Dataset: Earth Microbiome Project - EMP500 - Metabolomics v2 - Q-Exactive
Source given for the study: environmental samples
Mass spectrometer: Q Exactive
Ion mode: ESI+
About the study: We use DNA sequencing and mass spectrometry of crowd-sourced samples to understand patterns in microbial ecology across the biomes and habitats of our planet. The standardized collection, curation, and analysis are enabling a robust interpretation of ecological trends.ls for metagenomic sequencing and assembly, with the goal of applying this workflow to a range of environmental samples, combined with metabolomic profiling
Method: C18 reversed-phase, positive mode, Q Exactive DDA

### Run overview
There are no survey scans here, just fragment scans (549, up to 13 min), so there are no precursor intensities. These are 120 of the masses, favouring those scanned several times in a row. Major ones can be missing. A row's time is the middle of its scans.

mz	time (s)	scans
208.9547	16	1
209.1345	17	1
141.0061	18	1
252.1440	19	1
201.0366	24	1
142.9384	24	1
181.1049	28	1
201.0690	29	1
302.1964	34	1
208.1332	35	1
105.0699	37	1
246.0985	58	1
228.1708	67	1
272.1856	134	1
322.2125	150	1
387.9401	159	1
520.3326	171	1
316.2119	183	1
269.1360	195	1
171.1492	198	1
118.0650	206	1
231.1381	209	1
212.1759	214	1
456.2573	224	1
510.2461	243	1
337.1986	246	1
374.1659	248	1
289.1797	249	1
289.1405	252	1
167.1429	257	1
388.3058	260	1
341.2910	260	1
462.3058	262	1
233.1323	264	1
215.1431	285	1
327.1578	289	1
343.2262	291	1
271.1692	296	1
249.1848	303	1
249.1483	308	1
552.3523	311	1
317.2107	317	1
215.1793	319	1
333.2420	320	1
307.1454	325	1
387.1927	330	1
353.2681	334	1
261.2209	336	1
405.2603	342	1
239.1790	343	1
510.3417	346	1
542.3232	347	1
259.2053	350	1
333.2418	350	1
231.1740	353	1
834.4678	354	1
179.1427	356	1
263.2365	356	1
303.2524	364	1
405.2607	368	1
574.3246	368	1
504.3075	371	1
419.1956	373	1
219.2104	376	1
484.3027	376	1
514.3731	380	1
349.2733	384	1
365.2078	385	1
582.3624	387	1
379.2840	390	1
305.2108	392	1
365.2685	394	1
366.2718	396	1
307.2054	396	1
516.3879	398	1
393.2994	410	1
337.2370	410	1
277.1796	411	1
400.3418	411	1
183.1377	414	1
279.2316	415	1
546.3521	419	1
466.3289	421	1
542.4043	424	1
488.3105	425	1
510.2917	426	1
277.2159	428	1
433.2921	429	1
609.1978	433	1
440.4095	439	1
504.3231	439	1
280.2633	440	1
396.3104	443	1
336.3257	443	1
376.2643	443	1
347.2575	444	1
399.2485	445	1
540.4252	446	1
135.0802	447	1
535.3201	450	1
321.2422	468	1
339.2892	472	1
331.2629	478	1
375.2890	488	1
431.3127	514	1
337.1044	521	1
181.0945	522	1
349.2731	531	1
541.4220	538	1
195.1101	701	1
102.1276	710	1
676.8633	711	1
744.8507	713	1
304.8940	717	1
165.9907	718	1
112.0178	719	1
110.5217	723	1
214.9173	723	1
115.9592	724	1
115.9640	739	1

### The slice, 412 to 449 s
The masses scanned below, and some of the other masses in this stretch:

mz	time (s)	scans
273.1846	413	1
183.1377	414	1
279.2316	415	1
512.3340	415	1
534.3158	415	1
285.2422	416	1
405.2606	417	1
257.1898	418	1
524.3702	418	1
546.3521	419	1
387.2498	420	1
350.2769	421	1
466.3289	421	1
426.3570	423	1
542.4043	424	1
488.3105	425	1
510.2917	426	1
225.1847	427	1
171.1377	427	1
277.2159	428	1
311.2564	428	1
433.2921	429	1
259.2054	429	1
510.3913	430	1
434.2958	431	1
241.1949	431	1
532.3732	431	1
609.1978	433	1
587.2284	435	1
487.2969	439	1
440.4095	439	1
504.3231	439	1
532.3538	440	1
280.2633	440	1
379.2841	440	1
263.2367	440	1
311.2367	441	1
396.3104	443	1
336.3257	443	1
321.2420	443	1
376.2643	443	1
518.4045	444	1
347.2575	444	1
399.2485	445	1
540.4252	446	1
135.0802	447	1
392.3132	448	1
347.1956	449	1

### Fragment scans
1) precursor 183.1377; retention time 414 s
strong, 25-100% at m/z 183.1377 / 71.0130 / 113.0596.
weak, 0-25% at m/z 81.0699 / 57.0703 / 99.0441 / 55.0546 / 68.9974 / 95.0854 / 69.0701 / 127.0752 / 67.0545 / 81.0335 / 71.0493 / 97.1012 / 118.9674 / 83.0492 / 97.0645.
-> The ion is C11H19O2+. Estimated probability 1.00.
Annotated peaks:
55.0546 C4H7+ (loss of C7H12O2)
57.0703 C4H9+ (loss of C7H10O2)
67.0545 C5H7+ (loss of C6H12O2)
68.9974 C3HO2+ (loss of C8H18)
69.0701 C5H9+ (loss of C6H10O2)
71.0130 C3H3O2+ (loss of C8H16)
71.0493 C4H7O+ (loss of C7H12O)
81.0335 C5H5O+ (loss of C6H14O)
81.0699 C6H9+ (loss of C5H10O2)
83.0492 C5H7O+ (loss of C6H12O)
95.0854 C7H11+ (loss of C4H8O2)
97.0645 C6H9O+ (loss of C5H10O)
97.1012 C7H13+ (loss of C4H6O2)
99.0441 C5H7O2+ (loss of C6H12)
113.0596 C6H9O2+ (loss of C5H10)
127.0752 C7H11O2+ (loss of C4H8)
183.1377 precursor

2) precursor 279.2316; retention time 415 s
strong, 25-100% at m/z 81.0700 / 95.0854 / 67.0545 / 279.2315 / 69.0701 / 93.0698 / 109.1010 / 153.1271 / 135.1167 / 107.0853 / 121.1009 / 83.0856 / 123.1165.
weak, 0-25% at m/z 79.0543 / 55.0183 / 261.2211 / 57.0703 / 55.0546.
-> The ion is C18H31O2+. Estimated probability 1.00. Class: Fatty Acyls.
Annotated peaks:
55.0183 C3H3O+
55.0546 C4H7+
57.0703 C4H9+
67.0545 C5H7+
69.0701 C5H9+
79.0543 C6H7+
81.0700 C6H9+ (loss of C12H22O2)
83.0856 C6H11+ (loss of C12H20O2)
93.0698 C7H9+ (loss of C11H22O2)
95.0854 C7H11+ (loss of C11H20O2)
107.0853 C8H11+ (loss of C10H20O2)
109.1010 C8H13+ (loss of C10H18O2)
121.1009 C9H13+ (loss of C9H18O2)
123.1165 C9H15+ (loss of C9H16O2)
135.1167 C10H15+ (loss of C8H16O2)
153.1271 C10H17O+ (loss of C8H14O)
261.2211 C18H29O+ (loss of H2O)
279.2315 precursor

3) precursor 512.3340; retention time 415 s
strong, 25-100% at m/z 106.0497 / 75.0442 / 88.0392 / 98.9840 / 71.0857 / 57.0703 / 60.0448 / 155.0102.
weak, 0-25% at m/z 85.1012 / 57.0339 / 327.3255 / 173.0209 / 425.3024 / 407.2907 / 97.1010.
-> Likely the lipid LPS O-18:0 (C24H50NO8P, [M+H]+). Estimated probability 0.76.
Annotated peaks:
57.0339 C3H5O+
57.0703 C4H9+
60.0448 C2H6NO+
71.0857 C5H11+
75.0442 C3H7O2+
85.1012 C6H13+
88.0392 C3H6NO2+
97.1010 C7H13+
98.9840 H4O4P+
106.0497 C3H8NO3+
155.0102 C3H8O5P+
173.0209 C3H10O6P+
327.3255 C21H43O2+ (loss of C3H8NO6P)
407.2907 C21H44O5P+ (loss of C3H7NO3)
425.3024 C21H46O6P+ (loss of C3H5NO2)

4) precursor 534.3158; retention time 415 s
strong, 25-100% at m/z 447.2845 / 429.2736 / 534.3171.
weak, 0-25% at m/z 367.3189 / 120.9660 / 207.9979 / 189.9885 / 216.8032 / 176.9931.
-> Appears at about the same time as scan 3, and the two masses fit one molecule, C24H50NO8P, as [M+H]+ there and [M+Na]+ here. Likely the lipid LPS O-18:0 (C24H50NO8P, [M+Na]+). Estimated probability 0.78.
Annotated peaks:
176.9931 C3H7NaO5P+
207.9979 C3H8NNaO6P+
367.3189 C21H44NaO3+ (loss of C3H6NO5P)
429.2736 C21H43NaO5P+ (loss of C3H7NO3)
447.2845 C21H45NaO6P+ (loss of C3H5NO2)
534.3171 precursor

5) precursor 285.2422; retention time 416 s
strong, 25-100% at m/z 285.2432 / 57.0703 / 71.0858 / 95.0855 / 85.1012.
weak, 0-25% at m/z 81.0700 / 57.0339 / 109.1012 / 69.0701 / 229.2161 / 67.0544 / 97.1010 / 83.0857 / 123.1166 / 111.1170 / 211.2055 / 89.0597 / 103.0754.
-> MG 14:0, C17H34O4, [M+H-H2O]+ (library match). Branching and the place of the chain on the backbone are not determined. Compound class: monoacylglycerol.
Annotated peaks:
57.0339 C3H5O+
57.0703 C4H9+
67.0544 C5H7+
69.0701 C5H9+
71.0858 C5H11+
81.0700 C6H9+
83.0857 C6H11+
85.1012 C6H13+
95.0855 C7H11+ (loss of C10H22O3)
97.1010 C7H13+ (loss of C10H20O3)
103.0754 C5H11O2+ (loss of C12H22O)
109.1012 C8H13+ (loss of C9H20O3)
111.1170 C8H15+ (loss of C9H18O3)
123.1166 C9H15+ (loss of C8H18O3)
211.2055 C14H27O+ (loss of C3H6O2)
229.2161 C14H29O2+ (loss of C3H4O)
285.2432 precursor

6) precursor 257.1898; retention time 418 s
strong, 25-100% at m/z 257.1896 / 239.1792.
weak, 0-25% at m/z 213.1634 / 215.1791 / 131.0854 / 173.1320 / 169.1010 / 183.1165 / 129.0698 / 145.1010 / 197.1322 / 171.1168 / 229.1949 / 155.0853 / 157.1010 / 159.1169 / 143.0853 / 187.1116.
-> The ion is C18H25O+. Estimated probability 1.00.
Annotated peaks:
129.0698 C10H9+ (loss of C8H16O)
131.0854 C10H11+ (loss of C8H14O)
143.0853 C11H11+ (loss of C7H14O)
145.1010 C11H13+ (loss of C7H12O)
155.0853 C12H11+ (loss of C6H14O)
157.1010 C12H13+ (loss of C6H12O)
159.1169 C12H15+ (loss of C6H10O)
169.1010 C13H13+ (loss of C5H12O)
171.1168 C13H15+ (loss of C5H10O)
173.1320 C13H17+ (loss of C5H8O)
183.1165 C14H15+ (loss of C4H10O)
187.1116 C13H15O+ (loss of C5H10)
197.1322 C15H17+ (loss of C3H8O)
213.1634 C16H21+ (loss of C2H4O)
215.1791 C16H23+ (loss of C2H2O)
229.1949 C17H25+ (loss of CO)
239.1792 C18H23+ (loss of H2O)
257.1896 precursor

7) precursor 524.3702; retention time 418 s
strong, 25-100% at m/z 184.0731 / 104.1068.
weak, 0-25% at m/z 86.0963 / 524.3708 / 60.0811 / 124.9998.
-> LPC 18:0, C26H54NO7P, [M+H]+; lysophosphatidylcholine by its class-specific fragments.
Annotated peaks:
60.0811 C3H10N+
86.0963 C5H12N+
104.1068 C5H14NO+
124.9998 C2H6O4P+
184.0731 C5H15NO4P+
524.3708 precursor

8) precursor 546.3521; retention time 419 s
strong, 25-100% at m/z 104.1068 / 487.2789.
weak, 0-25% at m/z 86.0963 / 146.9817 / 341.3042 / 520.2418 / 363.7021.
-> Elutes with scan 7, and the two masses fit one molecule, C26H54NO7P, as [M+H]+ there and [M+Na]+ here. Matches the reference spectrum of LPC 18:0: C26H54NO7P, ion [M+Na]+. Compound class: lysophosphatidylcholine.
Annotated peaks:
86.0963 C5H12N+
104.1068 C5H14NO+
146.9817 C2H5NaO4P+
341.3042 C21H41O3+
487.2789 C23H45NaO7P+ (loss of C3H9N)

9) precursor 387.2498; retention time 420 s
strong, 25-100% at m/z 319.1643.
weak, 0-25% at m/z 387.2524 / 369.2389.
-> Best ion formula, uncertain: C22H36NaO4+. Some main peaks are unassigned, so the spectrum may be mixed.

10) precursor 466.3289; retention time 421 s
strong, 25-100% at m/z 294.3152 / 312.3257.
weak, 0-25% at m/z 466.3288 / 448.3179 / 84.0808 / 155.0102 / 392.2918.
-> Ion C23H49NO6P+, likely [M+H]+ of C23H48NO6P; structure open. Estimated probability 0.97. Class: Glycerophospholipids.
Annotated peaks:
84.0808 C5H10N+
155.0102 C3H8O5P+
294.3152 C20H40N+ (loss of C3H9O6P)
312.3257 C20H42NO+ (loss of C3H7O5P)
392.2918 C20H43NO4P+ (loss of C3H6O2)
448.3179 C23H47NO5P+ (loss of H2O)
466.3288 precursor

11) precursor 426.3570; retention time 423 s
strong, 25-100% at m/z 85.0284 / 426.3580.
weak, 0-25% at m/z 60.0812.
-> The ion is C25H48NO4+. Estimated probability 1.00. Class: Fatty Acyls.
Annotated peaks:
60.0812 C3H10N+
85.0284 C4H5O2+
426.3580 precursor

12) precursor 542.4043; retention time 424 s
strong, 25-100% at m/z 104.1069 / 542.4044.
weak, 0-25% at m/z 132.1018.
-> Best ion formula, uncertain: C30H56NO7+. Another ion of the same compound would help confirm this. Estimated probability 0.60.
Annotated peaks:
104.1069 C5H14NO+
132.1018 C6H14NO2+
542.4044 precursor

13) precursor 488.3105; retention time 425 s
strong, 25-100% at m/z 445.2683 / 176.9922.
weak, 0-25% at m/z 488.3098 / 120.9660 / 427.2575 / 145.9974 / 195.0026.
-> Appears at about the same time as scan 10, and the two masses fit one molecule, C23H48NO6P, as [M+H]+ there and [M+Na]+ here. Likely the lipid LPE O-18:1 (C23H48NO6P, [M+Na]+). Estimated probability 0.72.
Annotated peaks:
145.9974 C2H6NNaO3P+
176.9922 C3H7NaO5P+
195.0026 C3H9NaO6P+
427.2575 C21H41NaO5P+ (loss of C2H7NO)
445.2683 C21H43NaO6P+ (loss of C2H5N)
488.3098 precursor

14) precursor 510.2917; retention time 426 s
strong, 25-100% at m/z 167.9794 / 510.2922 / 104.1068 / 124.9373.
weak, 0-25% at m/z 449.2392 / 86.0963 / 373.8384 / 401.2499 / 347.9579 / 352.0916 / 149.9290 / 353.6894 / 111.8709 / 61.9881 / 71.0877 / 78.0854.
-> Comes out with scan 13, and together they fit one molecule, C23H48NO6P, as [M+Na]+ there and [M+2Na-H]+ here. Without that clue: Small ions: 104.1068 C5H14NO+, 86.0963 C5H12N+. Often a marker: 104.1068 (choline); isomers are possible.

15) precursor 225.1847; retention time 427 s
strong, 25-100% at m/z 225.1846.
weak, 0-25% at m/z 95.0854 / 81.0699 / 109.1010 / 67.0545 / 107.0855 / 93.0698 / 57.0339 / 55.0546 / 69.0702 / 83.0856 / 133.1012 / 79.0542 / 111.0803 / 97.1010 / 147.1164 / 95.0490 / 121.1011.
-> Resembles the [M+H-H2O]+ spectrum of FA 18:2;O (m/z 279.2319); the precursor differs by -C4H6. Ion formula C14H25O2+. Treat the relationship as a lead only.
Annotated peaks:
55.0546 C4H7+ (loss of C10H18O2)
57.0339 C3H5O+ (loss of C11H20O)
67.0545 C5H7+ (loss of C9H18O2)
69.0702 C5H9+ (loss of C9H16O2)
79.0542 C6H7+ (loss of C8H18O2)
81.0699 C6H9+ (loss of C8H16O2)
83.0856 C6H11+ (loss of C8H14O2)
93.0698 C7H9+ (loss of C7H16O2)
95.0490 C6H7O+ (loss of C8H18O)
95.0854 C7H11+ (loss of C7H14O2)
97.1010 C7H13+ (loss of C7H12O2)
107.0855 C8H11+ (loss of C6H14O2)
109.1010 C8H13+ (loss of C6H12O2)
111.0803 C7H11O+ (loss of C7H14O)
121.1011 C9H13+ (loss of C5H12O2)
147.1164 C11H15+
225.1846 precursor

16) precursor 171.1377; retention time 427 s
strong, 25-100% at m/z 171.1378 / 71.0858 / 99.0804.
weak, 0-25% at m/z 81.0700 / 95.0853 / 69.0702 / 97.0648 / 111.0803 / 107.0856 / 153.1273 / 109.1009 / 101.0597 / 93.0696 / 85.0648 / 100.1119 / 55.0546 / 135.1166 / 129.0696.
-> Ion C10H19O2+, likely [M+H]+ of C10H18O2; structure open. Estimated probability 0.92.
Ranked candidates for C10H18O2 [M+H]+:
12% 3-methylnonane-2,4-dione, CCCCCC(=O)C(C)C(C)=O
88% not listed
Annotated peaks:
55.0546 C4H7+ (loss of C6H12O2)
69.0702 C5H9+ (loss of C5H10O2)
71.0858 C5H11+ (loss of C5H8O2)
81.0700 C6H9+ (loss of C4H10O2)
85.0648 C5H9O+ (loss of C5H10O)
93.0696 C7H9+
95.0853 C7H11+ (loss of C3H8O2)
97.0648 C6H9O+ (loss of C4H10O)
99.0804 C6H11O+ (loss of C4H8O)
101.0597 C5H9O2+ (loss of C5H10)
107.0856 C8H11+
109.1009 C8H13+ (loss of C2H6O2)
111.0803 C7H11O+ (loss of C3H8O)
135.1166 C10H15+ (loss of 2 H2O)
153.1273 C10H17O+ (loss of H2O)
171.1378 precursor

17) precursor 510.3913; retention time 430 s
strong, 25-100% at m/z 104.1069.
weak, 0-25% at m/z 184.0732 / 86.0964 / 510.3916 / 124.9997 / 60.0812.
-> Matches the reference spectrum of LPC O-18:0: C26H56NO6P, ion [M+H]+. The spectrum gives chain length, not branching or attachment site. Compound class: ether lysophosphatidylcholine.
Annotated peaks:
60.0812 C3H10N+
86.0964 C5H12N+
104.1069 C5H14NO+
124.9997 C2H6O4P+
184.0732 C5H15NO4P+
510.3916 precursor

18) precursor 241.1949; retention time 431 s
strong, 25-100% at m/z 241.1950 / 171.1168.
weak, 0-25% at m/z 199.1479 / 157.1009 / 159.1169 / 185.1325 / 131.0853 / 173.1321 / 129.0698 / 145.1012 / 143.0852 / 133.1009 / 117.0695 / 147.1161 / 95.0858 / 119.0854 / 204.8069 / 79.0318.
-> The ion is C18H25+. Estimated probability 0.99.
Annotated peaks:
95.0858 C7H11+ (loss of C11H14)
117.0695 C9H9+ (loss of C9H16)
119.0854 C9H11+ (loss of C9H14)
129.0698 C10H9+ (loss of C8H16)
131.0853 C10H11+ (loss of C8H14)
133.1009 C10H13+ (loss of C8H12)
143.0852 C11H11+ (loss of C7H14)
145.1012 C11H13+ (loss of C7H12)
147.1161 C11H15+ (loss of C7H10)
157.1009 C12H13+ (loss of C6H12)
159.1169 C12H15+ (loss of C6H10)
171.1168 C13H15+ (loss of C5H10)
173.1321 C13H17+ (loss of C5H8)
185.1325 C14H17+ (loss of C4H8)
199.1479 C15H19+ (loss of C3H6)
241.1950 precursor

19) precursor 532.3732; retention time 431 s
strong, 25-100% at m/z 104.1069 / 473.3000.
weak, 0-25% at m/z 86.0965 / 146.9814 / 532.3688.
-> Comes out with scan 17, and together they fit one molecule, C26H56NO6P, as [M+H]+ there and [M+Na]+ here. C26H56NO6P, seen as [M+Na]+: LPC O-18:0. Branching and the place of the chain on the backbone are not determined. Belongs to ether lysophosphatidylcholine.
Annotated peaks:
86.0965 C5H12N+
104.1069 C5H14NO+
146.9814 C2H5NaO4P+
473.3000 C23H47NaO6P+ (loss of C3H9N)
532.3688 precursor

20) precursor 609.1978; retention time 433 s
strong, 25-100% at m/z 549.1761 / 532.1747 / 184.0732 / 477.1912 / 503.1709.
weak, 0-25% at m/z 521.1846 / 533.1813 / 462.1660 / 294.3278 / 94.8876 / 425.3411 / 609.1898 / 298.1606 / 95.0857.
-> Precursor loses C2H4O2 to 549.1761. Ranked ion formulas (unconfirmed): C33H29N4O8+, score 0.10.

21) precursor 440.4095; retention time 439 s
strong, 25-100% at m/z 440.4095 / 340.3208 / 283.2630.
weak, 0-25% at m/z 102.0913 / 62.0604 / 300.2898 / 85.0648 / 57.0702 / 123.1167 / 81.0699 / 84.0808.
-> Ion C27H54NO3+, likely [M+H]+ of C27H53NO3; structure open. Estimated probability 0.98. Class: Fatty Acyls.
Ranked candidates for C27H53NO3 [M+H]+:
20% CCCCCCCCCCCCCCCC(=O)OCCN1C(C)(C)CC(O)CC1(C)C (in silico)
80% not listed
Annotated peaks:
57.0702 C4H9+
62.0604 C2H8NO+
81.0699 C6H9+
84.0808 C5H10N+
85.0648 C5H9O+
102.0913 C5H12NO+
123.1167 C9H15+
283.2630 C18H35O2+ (loss of C9H19NO)
300.2898 C18H38NO2+ (loss of C9H16O)
340.3208 C21H42NO2+ (loss of C6H12O)
440.4095 precursor

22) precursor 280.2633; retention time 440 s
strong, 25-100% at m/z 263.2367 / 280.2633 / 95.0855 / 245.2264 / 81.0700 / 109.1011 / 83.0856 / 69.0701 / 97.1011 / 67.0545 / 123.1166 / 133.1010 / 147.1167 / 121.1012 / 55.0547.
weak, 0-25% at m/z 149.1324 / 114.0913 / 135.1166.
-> A weak lead: FA 18:2 amide, C18H33NO, [M+H]+. Estimated probability 0.66.
Annotated peaks:
55.0547 C4H7+
67.0545 C5H7+
69.0701 C5H9+
81.0700 C6H9+ (loss of C12H25NO)
83.0856 C6H11+ (loss of C12H23NO)
95.0855 C7H11+ (loss of C11H23NO)
97.1011 C7H13+ (loss of C11H21NO)
109.1011 C8H13+ (loss of C10H21NO)
114.0913 C6H12NO+ (loss of C12H22)
121.1012 C9H13+ (loss of C9H21NO)
123.1166 C9H15+ (loss of C9H19NO)
133.1010 C10H13+
135.1166 C10H15+ (loss of C8H19NO)
147.1167 C11H15+
149.1324 C11H17+ (loss of C7H17NO)
245.2264 C18H29+ (loss of H2O + NH3)
263.2367 C18H31O+ (loss of NH3)
280.2633 precursor

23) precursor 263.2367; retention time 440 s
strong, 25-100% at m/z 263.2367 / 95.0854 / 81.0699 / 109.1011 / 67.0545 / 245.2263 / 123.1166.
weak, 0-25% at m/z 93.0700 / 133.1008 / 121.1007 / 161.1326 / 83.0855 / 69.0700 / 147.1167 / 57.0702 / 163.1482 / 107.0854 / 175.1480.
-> Elutes with scan 22, and together they fit one molecule, C18H33NO, as [M+H]+ there and [M+H-NH3]+ here. The ion is then C18H31O+.
Annotated peaks:
57.0702 C4H9+
67.0545 C5H7+ (loss of C13H24O)
69.0700 C5H9+ (loss of C13H22O)
81.0699 C6H9+ (loss of C12H22O)
83.0855 C6H11+ (loss of C12H20O)
93.0700 C7H9+ (loss of C11H22O)
95.0854 C7H11+ (loss of C11H20O)
107.0854 C8H11+ (loss of C10H20O)
109.1011 C8H13+ (loss of C10H18O)
121.1007 C9H13+ (loss of C9H18O)
123.1166 C9H15+ (loss of C9H16O)
133.1008 C10H13+ (loss of C8H18O)
147.1167 C11H15+ (loss of C7H16O)
161.1326 C12H17+ (loss of C6H14O)
163.1482 C12H19+ (loss of C6H12O)
175.1480 C13H19+ (loss of C5H12O)
245.2263 C18H29+ (loss of H2O)
263.2367 precursor

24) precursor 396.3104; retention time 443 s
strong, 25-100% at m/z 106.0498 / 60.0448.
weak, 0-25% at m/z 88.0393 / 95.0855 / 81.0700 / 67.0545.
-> The ion is C23H42NO4+. Estimated probability 1.00. Class: Carboxylic acids and derivatives.
Annotated peaks:
60.0448 C2H6NO+
67.0545 C5H7+
81.0700 C6H9+
88.0393 C3H6NO2+
95.0855 C7H11+
106.0498 C3H8NO3+

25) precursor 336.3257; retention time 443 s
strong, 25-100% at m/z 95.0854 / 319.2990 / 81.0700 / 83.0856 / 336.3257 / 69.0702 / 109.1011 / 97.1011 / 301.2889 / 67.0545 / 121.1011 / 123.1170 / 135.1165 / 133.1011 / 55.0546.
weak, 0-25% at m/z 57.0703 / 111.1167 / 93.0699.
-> Ion C22H42NO+, likely [M+H]+ of C22H41NO; structure open. Estimated probability 0.93.
Annotated peaks:
55.0546 C4H7+
57.0703 C4H9+
67.0545 C5H7+
69.0702 C5H9+
81.0700 C6H9+
83.0856 C6H11+
93.0699 C7H9+
95.0854 C7H11+
97.1011 C7H13+
109.1011 C8H13+
111.1167 C8H15+
121.1011 C9H13+
123.1170 C9H15+
133.1011 C10H13+
135.1165 C10H15+
301.2889 C22H37+ (loss of H2O + NH3)
319.2990 C22H39O+ (loss of NH3)
336.3257 precursor

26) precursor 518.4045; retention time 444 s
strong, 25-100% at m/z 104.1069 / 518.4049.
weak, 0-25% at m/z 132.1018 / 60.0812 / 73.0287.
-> The ion is C28H56NO7+. Estimated probability 0.98.
Annotated peaks:
60.0812 C3H10N+
73.0287 C3H5O2+
104.1069 C5H14NO+
132.1018 C6H14NO2+
518.4049 precursor

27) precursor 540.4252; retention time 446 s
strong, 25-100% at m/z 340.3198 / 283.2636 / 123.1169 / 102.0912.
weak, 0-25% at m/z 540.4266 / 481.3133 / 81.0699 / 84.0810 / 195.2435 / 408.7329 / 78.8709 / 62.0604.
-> The ion is C31H58NO6+. Estimated probability 0.99. Class: Fatty Acyls.
Annotated peaks:
62.0604 C2H8NO+
81.0699 C6H9+
84.0810 C5H10N+
102.0912 C5H12NO+
123.1169 C9H15+
283.2636 C18H35O2+
340.3198 C21H42NO2+
540.4266 precursor

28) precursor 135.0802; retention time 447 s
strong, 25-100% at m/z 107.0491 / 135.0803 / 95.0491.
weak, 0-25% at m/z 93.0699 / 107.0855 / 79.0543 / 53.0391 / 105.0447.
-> The ion is C9H11O+. Estimated probability 1.00. Class: Phenol ethers.
Annotated peaks:
53.0391 C4H5+ (loss of C5H6O)
79.0543 C6H7+ (loss of C3H4O)
93.0699 C7H9+ (loss of C2H2O)
95.0491 C6H7O+ (loss of C3H4)
107.0491 C7H7O+ (loss of C2H4)
107.0855 C8H11+ (loss of CO)
135.0803 precursor

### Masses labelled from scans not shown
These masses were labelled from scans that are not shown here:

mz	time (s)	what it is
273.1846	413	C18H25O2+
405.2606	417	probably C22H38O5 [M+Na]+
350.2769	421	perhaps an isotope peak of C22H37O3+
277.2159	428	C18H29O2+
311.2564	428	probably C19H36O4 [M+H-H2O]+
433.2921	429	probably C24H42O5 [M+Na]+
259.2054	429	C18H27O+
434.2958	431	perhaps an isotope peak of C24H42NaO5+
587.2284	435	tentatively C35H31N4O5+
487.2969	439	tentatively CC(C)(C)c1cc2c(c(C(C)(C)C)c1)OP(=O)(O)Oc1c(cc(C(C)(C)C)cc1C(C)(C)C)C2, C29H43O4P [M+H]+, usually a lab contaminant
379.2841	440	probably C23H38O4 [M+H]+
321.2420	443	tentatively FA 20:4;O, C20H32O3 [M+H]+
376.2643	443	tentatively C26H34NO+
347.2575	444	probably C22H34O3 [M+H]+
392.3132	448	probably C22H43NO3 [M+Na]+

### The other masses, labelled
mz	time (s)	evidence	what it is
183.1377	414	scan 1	C11H19O2+
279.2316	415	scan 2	C18H31O2+
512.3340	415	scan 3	likely LPS O-18:0, C24H50NO8P [M+H]+
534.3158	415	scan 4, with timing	probably [M+Na]+ of the molecule that gives 512.3340 (likely LPS O-18:0)
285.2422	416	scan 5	putatively MG 14:0, C17H34O4 [M+H-H2O]+
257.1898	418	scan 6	C18H25O+
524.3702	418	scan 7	LPC 18:0, C26H54NO7P [M+H]+
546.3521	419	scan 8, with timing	probably [M+Na]+ of the molecule that gives 524.3702 (LPC 18:0)
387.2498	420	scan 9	tentatively C22H36NaO4+ (the spectrum may be mixed)
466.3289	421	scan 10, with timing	probably [M+H]+ of the molecule that gives 488.3105 (likely LPE O-18:1)
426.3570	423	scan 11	C25H48NO4+
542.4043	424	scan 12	tentatively C30H56NO7+
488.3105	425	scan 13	likely LPE O-18:1, C23H48NO6P [M+Na]+
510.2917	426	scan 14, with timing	probably [M+2Na-H]+ of the molecule that gives 488.3105 (likely LPE O-18:1)
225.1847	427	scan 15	C14H25O2+
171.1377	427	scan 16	probably C10H18O2 [M+H]+
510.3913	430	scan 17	putatively LPC O-18:0, C26H56NO6P [M+H]+
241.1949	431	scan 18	C18H25+
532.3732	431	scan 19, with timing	probably [M+Na]+ of the molecule that gives 510.3913 (putatively LPC O-18:0)
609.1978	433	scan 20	unknown
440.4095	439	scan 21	probably C27H53NO3 [M+H]+
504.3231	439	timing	probably [M+NH4]+ of the molecule that gives 487.2969 (C29H43O4P), usually a lab contaminant
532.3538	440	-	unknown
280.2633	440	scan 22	tentatively FA 18:2 amide, C18H33NO [M+H]+
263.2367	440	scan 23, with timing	probably [M+H-NH3]+ of the molecule that gives 280.2633 (tentatively FA 18:2 amide)
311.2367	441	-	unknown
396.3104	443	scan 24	C23H42NO4+
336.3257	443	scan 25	probably C22H41NO [M+H]+
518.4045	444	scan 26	C28H56NO7+
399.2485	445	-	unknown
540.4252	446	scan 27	C31H58NO6+
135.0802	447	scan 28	C9H11O+
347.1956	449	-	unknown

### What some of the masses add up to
- At 415 s, 2 masses probably come from one molecule, likely LPS O-18:0 (C24H50NO8P): 512.3340 [M+H]+ and 534.3158 [M+Na]+.
- At 418 s, 2 masses probably come from one molecule, LPC 18:0 (C26H54NO7P): 524.3702 [M+H]+ and 546.3521 [M+Na]+.
- At 425 s, 3 masses probably come from one molecule, likely LPE O-18:1 (C23H48NO6P): 488.3105 [M+Na]+, 466.3289 [M+H]+ and 510.2917 [M+2Na-H]+.
- At 430 s, 2 masses probably come from one molecule, putatively LPC O-18:0 (C26H56NO6P): 510.3913 [M+H]+ and 532.3732 [M+Na]+.
- At 439 s, 2 masses probably come from one molecule, tentatively CC(C)(C)c1cc2c(c(C(C)(C)C)c1)OP(=O)(O)Oc1c(cc(C(C)(C)C)cc1C(C)(C)C)C2 (C29H43O4P), usually a lab contaminant: 487.2969 [M+H]+ and 504.3231 [M+NH4]+.
- At 440 s, 2 masses probably come from one molecule, tentatively FA 18:2 amide (C18H33NO): 280.2633 [M+H]+ and 263.2367 [M+H-NH3]+.